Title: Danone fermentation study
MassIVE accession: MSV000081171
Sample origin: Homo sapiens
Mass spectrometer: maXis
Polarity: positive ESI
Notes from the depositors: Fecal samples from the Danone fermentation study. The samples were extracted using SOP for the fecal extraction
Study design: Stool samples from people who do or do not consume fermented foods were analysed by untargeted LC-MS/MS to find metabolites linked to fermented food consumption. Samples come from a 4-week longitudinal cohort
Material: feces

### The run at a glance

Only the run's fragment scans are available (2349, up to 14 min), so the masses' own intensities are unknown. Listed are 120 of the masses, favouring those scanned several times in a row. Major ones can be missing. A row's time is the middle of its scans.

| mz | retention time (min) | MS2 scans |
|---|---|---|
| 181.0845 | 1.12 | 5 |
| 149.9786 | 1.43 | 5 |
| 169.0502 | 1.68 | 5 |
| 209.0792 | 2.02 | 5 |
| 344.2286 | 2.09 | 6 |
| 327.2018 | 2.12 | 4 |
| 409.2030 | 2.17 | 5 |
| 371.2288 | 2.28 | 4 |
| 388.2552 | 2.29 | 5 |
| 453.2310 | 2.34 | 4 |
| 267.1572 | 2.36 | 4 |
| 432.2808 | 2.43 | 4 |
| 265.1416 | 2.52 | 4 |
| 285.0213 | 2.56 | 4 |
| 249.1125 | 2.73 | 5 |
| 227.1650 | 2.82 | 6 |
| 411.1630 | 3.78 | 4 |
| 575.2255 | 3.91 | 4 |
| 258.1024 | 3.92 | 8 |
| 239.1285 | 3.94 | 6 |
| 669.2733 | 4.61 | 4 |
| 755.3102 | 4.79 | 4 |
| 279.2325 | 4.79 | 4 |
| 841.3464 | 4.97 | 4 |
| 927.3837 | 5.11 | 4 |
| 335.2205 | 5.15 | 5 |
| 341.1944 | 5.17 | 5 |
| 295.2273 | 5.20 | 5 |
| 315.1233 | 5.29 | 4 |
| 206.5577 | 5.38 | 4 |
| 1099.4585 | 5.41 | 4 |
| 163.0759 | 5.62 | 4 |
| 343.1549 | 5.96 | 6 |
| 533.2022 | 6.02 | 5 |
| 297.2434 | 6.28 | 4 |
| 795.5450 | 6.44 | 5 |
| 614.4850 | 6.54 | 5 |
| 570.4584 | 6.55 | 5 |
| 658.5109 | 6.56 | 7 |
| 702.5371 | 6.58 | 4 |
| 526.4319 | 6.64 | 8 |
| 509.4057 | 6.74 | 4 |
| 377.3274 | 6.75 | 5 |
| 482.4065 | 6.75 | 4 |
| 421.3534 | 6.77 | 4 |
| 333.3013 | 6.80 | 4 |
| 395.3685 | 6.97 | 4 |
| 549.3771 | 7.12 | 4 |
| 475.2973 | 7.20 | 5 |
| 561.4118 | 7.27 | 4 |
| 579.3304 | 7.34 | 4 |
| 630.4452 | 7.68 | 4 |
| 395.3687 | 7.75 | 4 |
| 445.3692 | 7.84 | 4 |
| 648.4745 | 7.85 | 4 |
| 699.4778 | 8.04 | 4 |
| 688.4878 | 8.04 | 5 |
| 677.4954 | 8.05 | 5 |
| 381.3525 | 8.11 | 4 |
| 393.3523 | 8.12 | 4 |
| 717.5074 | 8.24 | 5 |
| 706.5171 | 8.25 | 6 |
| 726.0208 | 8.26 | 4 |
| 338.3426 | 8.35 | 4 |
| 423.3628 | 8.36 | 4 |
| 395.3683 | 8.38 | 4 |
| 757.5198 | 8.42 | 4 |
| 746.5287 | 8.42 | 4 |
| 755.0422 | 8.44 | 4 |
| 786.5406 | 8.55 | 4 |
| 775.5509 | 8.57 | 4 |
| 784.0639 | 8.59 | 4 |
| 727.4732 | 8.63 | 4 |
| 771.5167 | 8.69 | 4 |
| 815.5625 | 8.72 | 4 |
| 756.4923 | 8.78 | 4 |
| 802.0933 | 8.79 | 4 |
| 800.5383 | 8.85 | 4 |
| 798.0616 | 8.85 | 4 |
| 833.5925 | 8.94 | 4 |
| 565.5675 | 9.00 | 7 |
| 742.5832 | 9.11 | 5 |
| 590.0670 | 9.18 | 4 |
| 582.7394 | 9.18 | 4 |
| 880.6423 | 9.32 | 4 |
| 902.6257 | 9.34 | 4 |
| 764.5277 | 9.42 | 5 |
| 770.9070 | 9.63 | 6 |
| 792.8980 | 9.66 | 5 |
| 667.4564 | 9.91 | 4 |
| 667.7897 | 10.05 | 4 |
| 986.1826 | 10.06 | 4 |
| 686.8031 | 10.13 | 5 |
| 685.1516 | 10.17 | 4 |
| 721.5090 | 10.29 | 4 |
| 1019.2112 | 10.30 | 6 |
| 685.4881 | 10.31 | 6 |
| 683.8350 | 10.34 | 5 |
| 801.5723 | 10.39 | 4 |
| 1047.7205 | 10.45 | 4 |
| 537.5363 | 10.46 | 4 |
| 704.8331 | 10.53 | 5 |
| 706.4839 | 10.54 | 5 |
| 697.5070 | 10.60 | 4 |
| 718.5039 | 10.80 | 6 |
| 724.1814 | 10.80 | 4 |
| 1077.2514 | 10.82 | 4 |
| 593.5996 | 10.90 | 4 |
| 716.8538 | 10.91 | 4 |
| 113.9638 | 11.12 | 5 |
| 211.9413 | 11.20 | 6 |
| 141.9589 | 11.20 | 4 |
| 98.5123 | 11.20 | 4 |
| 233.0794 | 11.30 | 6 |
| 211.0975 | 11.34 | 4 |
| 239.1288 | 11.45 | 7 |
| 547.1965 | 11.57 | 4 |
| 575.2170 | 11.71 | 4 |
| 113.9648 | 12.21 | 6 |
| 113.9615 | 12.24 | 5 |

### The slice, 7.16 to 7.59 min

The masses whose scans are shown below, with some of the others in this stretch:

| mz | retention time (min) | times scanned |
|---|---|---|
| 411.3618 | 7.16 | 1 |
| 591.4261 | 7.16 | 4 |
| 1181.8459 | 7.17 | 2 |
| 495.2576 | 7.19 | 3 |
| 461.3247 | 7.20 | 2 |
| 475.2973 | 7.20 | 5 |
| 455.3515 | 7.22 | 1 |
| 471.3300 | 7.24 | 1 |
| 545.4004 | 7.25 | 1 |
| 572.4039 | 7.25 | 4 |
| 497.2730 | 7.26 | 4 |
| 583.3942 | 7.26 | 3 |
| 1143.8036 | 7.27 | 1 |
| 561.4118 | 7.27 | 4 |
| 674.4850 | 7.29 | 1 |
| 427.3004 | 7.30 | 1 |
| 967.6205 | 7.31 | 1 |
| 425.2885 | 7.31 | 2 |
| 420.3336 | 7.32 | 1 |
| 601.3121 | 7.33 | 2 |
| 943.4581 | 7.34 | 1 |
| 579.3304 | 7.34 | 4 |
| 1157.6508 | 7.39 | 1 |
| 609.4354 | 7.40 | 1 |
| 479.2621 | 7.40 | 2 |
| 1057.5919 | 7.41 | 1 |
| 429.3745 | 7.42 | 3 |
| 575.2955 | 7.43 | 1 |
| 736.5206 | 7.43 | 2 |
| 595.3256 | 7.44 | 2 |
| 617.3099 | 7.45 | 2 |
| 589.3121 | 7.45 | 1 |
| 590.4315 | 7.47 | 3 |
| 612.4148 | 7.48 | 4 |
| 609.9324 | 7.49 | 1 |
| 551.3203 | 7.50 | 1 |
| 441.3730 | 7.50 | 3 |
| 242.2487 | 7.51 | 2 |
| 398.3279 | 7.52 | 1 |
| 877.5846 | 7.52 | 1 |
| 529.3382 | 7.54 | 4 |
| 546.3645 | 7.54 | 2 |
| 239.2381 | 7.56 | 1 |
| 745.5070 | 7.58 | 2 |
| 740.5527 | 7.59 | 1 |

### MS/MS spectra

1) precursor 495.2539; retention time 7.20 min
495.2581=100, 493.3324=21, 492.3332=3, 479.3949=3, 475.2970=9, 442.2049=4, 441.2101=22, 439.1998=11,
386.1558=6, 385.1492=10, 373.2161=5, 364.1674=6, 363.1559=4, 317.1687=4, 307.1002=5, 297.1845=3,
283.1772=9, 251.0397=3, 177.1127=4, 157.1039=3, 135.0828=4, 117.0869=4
Unknown.

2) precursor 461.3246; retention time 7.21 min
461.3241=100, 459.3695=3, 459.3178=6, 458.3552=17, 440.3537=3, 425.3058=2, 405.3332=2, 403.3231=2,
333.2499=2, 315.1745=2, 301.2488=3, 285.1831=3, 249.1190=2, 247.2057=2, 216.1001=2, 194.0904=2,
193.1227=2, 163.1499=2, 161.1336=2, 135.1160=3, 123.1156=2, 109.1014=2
Ion formula probably C28H45O5+. A better scan would help confirm this.

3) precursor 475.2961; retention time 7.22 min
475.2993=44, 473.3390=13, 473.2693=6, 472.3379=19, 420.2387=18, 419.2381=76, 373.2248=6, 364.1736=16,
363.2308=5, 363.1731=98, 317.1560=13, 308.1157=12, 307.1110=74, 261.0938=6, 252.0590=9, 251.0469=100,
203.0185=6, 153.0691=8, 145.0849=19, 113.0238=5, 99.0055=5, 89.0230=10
Ion formula probably C28H44O4P+. A better scan would help confirm this.

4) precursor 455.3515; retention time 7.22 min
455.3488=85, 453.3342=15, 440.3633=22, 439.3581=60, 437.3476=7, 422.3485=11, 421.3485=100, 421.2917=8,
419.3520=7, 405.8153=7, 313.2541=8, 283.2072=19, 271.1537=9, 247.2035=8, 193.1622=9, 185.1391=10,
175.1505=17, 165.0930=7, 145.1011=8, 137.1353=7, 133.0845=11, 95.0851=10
Composition C30H47O3+; not identified further.

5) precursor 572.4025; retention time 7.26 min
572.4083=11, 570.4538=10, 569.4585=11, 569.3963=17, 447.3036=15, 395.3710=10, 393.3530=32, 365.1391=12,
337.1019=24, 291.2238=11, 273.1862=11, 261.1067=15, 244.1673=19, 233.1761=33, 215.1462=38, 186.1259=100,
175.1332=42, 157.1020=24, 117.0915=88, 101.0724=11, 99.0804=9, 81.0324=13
Fragments with one fitting formula: 117.0915 C6H13O2+, 99.0804 C6H11O+.

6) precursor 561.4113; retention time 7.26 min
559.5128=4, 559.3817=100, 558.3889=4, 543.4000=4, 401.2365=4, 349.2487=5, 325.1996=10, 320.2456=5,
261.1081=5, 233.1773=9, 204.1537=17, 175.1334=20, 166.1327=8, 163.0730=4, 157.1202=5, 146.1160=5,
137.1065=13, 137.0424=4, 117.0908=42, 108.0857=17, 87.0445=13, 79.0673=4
Ion formula probably C34H57O6+. A better scan would help confirm this. Much of the strong signal is not assigned to this ion.

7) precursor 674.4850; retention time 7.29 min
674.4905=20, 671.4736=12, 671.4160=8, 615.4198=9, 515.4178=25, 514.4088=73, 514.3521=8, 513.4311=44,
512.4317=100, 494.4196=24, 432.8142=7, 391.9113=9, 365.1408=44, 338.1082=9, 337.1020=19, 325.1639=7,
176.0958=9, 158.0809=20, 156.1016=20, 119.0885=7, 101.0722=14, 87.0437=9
Tentatively the lipid HexCer 30:2;O4 (C36H67NO10, [M+H]+).
Assigned peaks: 674.4905: C36H68NO10+ precursor; 514.4088: C29H56NO6+ (loss of C7H12O4); 513.4311: C34H57O3+; 512.4317: C30H58NO5+ (loss of C6H10O5); 494.4196: C30H56NO4+ (loss of C6H12O6); 325.1639: C17H25O6+; 158.0809: C7H12NO3+; 156.1016: C8H14NO2+; 87.0437: C4H7O2+

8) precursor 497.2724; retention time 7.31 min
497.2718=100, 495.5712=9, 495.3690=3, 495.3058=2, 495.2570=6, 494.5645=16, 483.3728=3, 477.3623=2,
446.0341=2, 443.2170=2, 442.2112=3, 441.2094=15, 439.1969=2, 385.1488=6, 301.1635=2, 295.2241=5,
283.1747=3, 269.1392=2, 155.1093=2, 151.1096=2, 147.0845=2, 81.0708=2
Ion formula probably C28H42NaO4S+. A better scan would help confirm this.

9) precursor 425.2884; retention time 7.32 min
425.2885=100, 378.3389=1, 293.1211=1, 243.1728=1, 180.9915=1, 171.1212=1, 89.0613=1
Ion formula probably C22H42NaO6+. A better scan would help confirm this.

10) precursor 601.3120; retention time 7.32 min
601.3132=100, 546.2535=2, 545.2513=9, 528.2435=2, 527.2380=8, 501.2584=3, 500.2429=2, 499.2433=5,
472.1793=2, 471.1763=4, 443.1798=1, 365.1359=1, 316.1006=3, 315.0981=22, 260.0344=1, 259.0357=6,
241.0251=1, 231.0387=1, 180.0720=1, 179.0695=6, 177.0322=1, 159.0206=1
Likely formula C28H51O10P ([M+Na]+, ion C28H51NaO10P+).
Assigned peaks: 601.3132: C28H51NaO10P+ precursor; 527.2380: C24H41NaO9P+ (loss of C4H10O); 471.1763: C20H33NaO9P+ (loss of C8H18O); 443.1798: C19H33NaO8P+ (loss of C9H18O2); 179.0695: C10H11O3+

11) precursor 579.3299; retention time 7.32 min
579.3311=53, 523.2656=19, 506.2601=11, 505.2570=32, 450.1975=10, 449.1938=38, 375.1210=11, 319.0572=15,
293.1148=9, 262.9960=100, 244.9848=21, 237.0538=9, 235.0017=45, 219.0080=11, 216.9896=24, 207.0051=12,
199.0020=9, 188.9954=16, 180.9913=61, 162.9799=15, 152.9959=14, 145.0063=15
Elutes with scan 10, and the two masses fit one molecule, C28H51O10P, as [M+Na]+ there and [M+H]+ here. The ion is then C28H52O10P+.

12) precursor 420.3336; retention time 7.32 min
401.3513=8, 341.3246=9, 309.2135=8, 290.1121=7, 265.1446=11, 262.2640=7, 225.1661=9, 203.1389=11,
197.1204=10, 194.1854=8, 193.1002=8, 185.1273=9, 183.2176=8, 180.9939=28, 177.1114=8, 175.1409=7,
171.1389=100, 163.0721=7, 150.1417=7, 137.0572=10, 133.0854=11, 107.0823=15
Ion formula probably C22H46NO6+. A better scan would help confirm this.

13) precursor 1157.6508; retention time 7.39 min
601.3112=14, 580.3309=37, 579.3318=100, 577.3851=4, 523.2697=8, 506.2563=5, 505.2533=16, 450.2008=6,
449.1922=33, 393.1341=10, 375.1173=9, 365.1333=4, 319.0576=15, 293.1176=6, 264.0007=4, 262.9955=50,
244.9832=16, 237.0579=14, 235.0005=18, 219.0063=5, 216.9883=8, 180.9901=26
Elutes with scan 10, and together they fit one molecule, C28H51O10P, as [M+Na]+ there and [2M+H]+ here. The ion is then C56H103O20P2+.
Assigned peaks: 449.1922: C20H34O9P+; 393.1341: C23H21O6+; 365.1333: C29H17+; 319.0576: C12H16O8P+; 293.1176: C19H17O3+; 262.9955: C8H8O8P+; 235.0005: C7H8O7P+; 216.9883: C7H6O6P+; 180.9901: C4H6O6P+

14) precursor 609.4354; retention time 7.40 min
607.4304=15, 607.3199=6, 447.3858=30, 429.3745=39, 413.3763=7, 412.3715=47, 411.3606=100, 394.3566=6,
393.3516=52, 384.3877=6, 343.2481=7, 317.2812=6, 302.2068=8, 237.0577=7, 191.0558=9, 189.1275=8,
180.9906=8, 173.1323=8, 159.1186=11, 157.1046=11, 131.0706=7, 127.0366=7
Likely formula C35H60O8 ([M+H]+, ion C35H61O8+).
Assigned peaks: 429.3745: C29H49O2+ (loss of C6H12O6); 412.3715: C29H48O+•; 411.3606: C29H47O+ (loss of C6H14O7); 343.2481: C19H35O5+; 191.0558: C7H11O6+; 189.1275: C13H17O+; 173.1323: C13H17+; 131.0706: C6H11O3+

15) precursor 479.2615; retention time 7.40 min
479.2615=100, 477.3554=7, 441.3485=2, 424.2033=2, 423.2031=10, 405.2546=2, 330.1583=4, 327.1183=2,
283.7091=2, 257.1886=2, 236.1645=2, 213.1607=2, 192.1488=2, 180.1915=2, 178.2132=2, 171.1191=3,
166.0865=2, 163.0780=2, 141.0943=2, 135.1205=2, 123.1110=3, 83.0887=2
Ion formula probably C24H40NaO8+.

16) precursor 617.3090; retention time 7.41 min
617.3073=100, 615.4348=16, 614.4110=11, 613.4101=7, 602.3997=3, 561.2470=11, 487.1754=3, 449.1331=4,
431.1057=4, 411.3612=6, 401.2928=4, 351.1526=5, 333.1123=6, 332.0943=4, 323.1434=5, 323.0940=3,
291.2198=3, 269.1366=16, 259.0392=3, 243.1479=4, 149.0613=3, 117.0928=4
Neutral losses: C4H8 to 561.2470.

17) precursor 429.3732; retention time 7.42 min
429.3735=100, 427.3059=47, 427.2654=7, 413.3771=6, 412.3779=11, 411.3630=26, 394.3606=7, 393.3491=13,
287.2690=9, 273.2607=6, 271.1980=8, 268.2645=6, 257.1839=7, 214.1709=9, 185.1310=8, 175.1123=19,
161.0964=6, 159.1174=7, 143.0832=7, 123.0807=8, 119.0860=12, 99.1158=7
Ion formula probably C29H49O2+.

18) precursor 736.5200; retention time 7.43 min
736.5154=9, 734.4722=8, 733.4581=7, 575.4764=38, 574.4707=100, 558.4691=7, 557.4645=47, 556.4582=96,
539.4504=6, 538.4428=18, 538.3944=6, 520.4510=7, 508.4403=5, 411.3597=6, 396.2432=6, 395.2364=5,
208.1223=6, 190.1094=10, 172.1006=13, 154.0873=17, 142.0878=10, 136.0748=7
Ion formula probably C36H75NNaO12+. This ion alone may not settle the call.

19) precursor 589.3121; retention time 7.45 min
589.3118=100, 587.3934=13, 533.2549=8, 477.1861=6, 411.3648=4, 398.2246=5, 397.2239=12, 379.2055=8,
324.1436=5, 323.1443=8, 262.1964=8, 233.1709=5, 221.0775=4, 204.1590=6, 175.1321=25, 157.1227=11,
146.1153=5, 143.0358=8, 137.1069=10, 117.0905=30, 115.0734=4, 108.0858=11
Fragments with one fitting formula: 157.1227 C9H17O2+, 137.1069 C8H13N2+.

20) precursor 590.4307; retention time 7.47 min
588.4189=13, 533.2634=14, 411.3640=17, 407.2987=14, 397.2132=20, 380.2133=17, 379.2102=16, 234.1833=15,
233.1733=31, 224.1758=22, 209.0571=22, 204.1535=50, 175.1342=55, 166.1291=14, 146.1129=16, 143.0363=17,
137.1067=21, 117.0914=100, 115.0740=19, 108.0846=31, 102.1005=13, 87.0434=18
Fragments with one fitting formula: 137.1067 C8H13N2+, 117.0914 C6H13O2+, 87.0434 C4H7O2+.

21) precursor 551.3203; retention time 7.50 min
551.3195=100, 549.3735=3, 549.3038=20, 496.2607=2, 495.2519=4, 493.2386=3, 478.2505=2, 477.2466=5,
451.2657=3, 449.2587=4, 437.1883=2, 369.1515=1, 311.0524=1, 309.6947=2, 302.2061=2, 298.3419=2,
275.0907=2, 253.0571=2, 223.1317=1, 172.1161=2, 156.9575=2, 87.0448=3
Ion formula probably C28H48NaO9+. This ion alone may not settle the call.

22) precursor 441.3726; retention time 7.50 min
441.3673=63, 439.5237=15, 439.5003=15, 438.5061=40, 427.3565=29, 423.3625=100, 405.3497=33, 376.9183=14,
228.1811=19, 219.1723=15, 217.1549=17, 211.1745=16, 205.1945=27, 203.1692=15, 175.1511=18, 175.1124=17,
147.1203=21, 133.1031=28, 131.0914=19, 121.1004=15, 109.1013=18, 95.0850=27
Neutral losses: H2O to 423.3625, 2 H2O to 405.3497. Fragments with one fitting formula: 121.1004 C9H13+, 109.1013 C8H13+, 95.0850 C7H11+.

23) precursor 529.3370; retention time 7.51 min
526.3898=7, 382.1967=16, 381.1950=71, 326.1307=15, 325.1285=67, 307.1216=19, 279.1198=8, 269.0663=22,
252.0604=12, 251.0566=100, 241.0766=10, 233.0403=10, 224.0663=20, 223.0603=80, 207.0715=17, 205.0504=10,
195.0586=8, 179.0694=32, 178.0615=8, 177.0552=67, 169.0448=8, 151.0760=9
Ion formula probably C28H49O9+.

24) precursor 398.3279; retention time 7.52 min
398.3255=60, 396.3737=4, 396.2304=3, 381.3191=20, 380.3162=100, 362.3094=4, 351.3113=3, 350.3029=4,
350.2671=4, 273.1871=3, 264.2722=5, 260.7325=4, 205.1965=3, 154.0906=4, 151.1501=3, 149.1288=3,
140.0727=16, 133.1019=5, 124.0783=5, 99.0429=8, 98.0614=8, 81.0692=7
Composition C23H44NO4+; not identified further. A better scan would help confirm this.
Assigned peaks: 398.3255: C23H44NO4+ precursor; 380.3162: C23H42NO3+ (loss of H2O); 350.3029: C22H40NO2+ (loss of CH4O2); 133.1019: C10H13+; 81.0692: C6H9+

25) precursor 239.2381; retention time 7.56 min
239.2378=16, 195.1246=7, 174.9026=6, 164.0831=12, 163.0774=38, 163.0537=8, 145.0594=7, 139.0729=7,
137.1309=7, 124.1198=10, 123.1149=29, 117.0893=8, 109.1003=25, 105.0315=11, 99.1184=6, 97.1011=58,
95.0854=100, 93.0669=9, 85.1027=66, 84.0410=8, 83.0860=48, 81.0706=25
Likely formula C16H32O2 ([M+H-H2O]+, ion C16H31O+). A better scan would help confirm this.
Possible structures for C16H32O2 [M+H-H2O]+ (probability): Palmitic acid, CCCCCCCCCCCCCCCC(=O)O: 42%; 2,3-dimethyltetradecanoic acid, CCCCCCCCCCCC(C)C(C)C(=O)O: 3%; none of these: 55%
Assigned peaks: 239.2378: C16H31O+ precursor; 109.1003: C8H13+ (loss of C8H18O); 97.1011: C7H13+ (loss of C9H18O); 95.0854: C7H11+ (loss of C9H20O); 83.0860: C6H11+ (loss of C10H20O); 81.0706: C6H9+ (loss of C10H22O)

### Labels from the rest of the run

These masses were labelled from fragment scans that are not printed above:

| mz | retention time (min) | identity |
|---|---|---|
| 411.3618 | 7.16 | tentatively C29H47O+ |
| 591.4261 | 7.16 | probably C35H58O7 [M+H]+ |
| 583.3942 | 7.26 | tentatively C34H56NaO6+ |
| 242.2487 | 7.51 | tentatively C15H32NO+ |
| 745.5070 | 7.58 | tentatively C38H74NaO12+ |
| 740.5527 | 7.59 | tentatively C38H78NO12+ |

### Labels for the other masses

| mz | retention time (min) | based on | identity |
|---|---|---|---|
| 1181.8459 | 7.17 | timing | probably [2M+H]+ of the molecule that gives 591.4261 (C35H58O7) |
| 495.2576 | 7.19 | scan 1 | unlabelled |
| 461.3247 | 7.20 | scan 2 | tentatively C28H45O5+ |
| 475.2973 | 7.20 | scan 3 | tentatively C28H44O4P+ |
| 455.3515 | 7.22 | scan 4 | probably C30H47O3+ |
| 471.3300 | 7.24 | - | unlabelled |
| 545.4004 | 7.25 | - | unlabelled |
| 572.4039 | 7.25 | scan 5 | unlabelled |
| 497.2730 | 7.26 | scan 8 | tentatively C28H42NaO4S+ |
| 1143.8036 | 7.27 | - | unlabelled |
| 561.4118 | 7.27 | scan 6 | tentatively C34H57O6+ (the spectrum may be mixed) |
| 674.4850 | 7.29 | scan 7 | tentatively HexCer 30:2;O4, C36H67NO10 [M+H]+ |
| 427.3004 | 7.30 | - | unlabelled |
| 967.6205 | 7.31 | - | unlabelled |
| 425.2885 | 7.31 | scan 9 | tentatively C22H42NaO6+ |
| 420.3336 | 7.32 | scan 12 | tentatively C22H46NO6+ |
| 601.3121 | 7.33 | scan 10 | probably C28H51O10P [M+Na]+ |
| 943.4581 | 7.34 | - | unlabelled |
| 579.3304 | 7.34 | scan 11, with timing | probably [M+H]+ of the molecule that gives 601.3121 (C28H51O10P) |
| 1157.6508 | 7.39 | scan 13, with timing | probably [2M+H]+ of the molecule that gives 601.3121 (C28H51O10P) |
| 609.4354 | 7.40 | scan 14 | probably C35H60O8 [M+H]+ |
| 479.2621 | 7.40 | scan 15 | tentatively C24H40NaO8+ |
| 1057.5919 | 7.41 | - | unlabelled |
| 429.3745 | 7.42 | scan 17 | tentatively C29H49O2+ |
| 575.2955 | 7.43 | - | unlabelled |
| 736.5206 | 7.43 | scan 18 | tentatively C36H75NNaO12+ |
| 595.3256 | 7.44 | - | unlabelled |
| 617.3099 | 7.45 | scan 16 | unlabelled |
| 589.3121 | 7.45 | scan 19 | unlabelled |
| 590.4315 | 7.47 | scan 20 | unlabelled |
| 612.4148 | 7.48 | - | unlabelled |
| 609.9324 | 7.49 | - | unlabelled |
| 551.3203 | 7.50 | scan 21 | tentatively C28H48NaO9+ |
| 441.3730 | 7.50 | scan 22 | unlabelled |
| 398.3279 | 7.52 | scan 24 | probably C23H44NO4+ |
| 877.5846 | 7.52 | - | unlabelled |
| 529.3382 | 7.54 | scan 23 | tentatively C28H49O9+ |
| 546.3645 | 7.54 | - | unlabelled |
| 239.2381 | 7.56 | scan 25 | probably C16H32O2 [M+H-H2O]+ |

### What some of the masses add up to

- At 7.16 min, 2 masses probably come from one molecule, C35H58O7: 591.4261 [M+H]+ and 1181.8459 [2M+H]+.
- At 7.33 min, 3 masses probably come from one molecule, C28H51O10P: 601.3121 [M+Na]+, 579.3304 [M+H]+ and 1157.6508 [2M+H]+.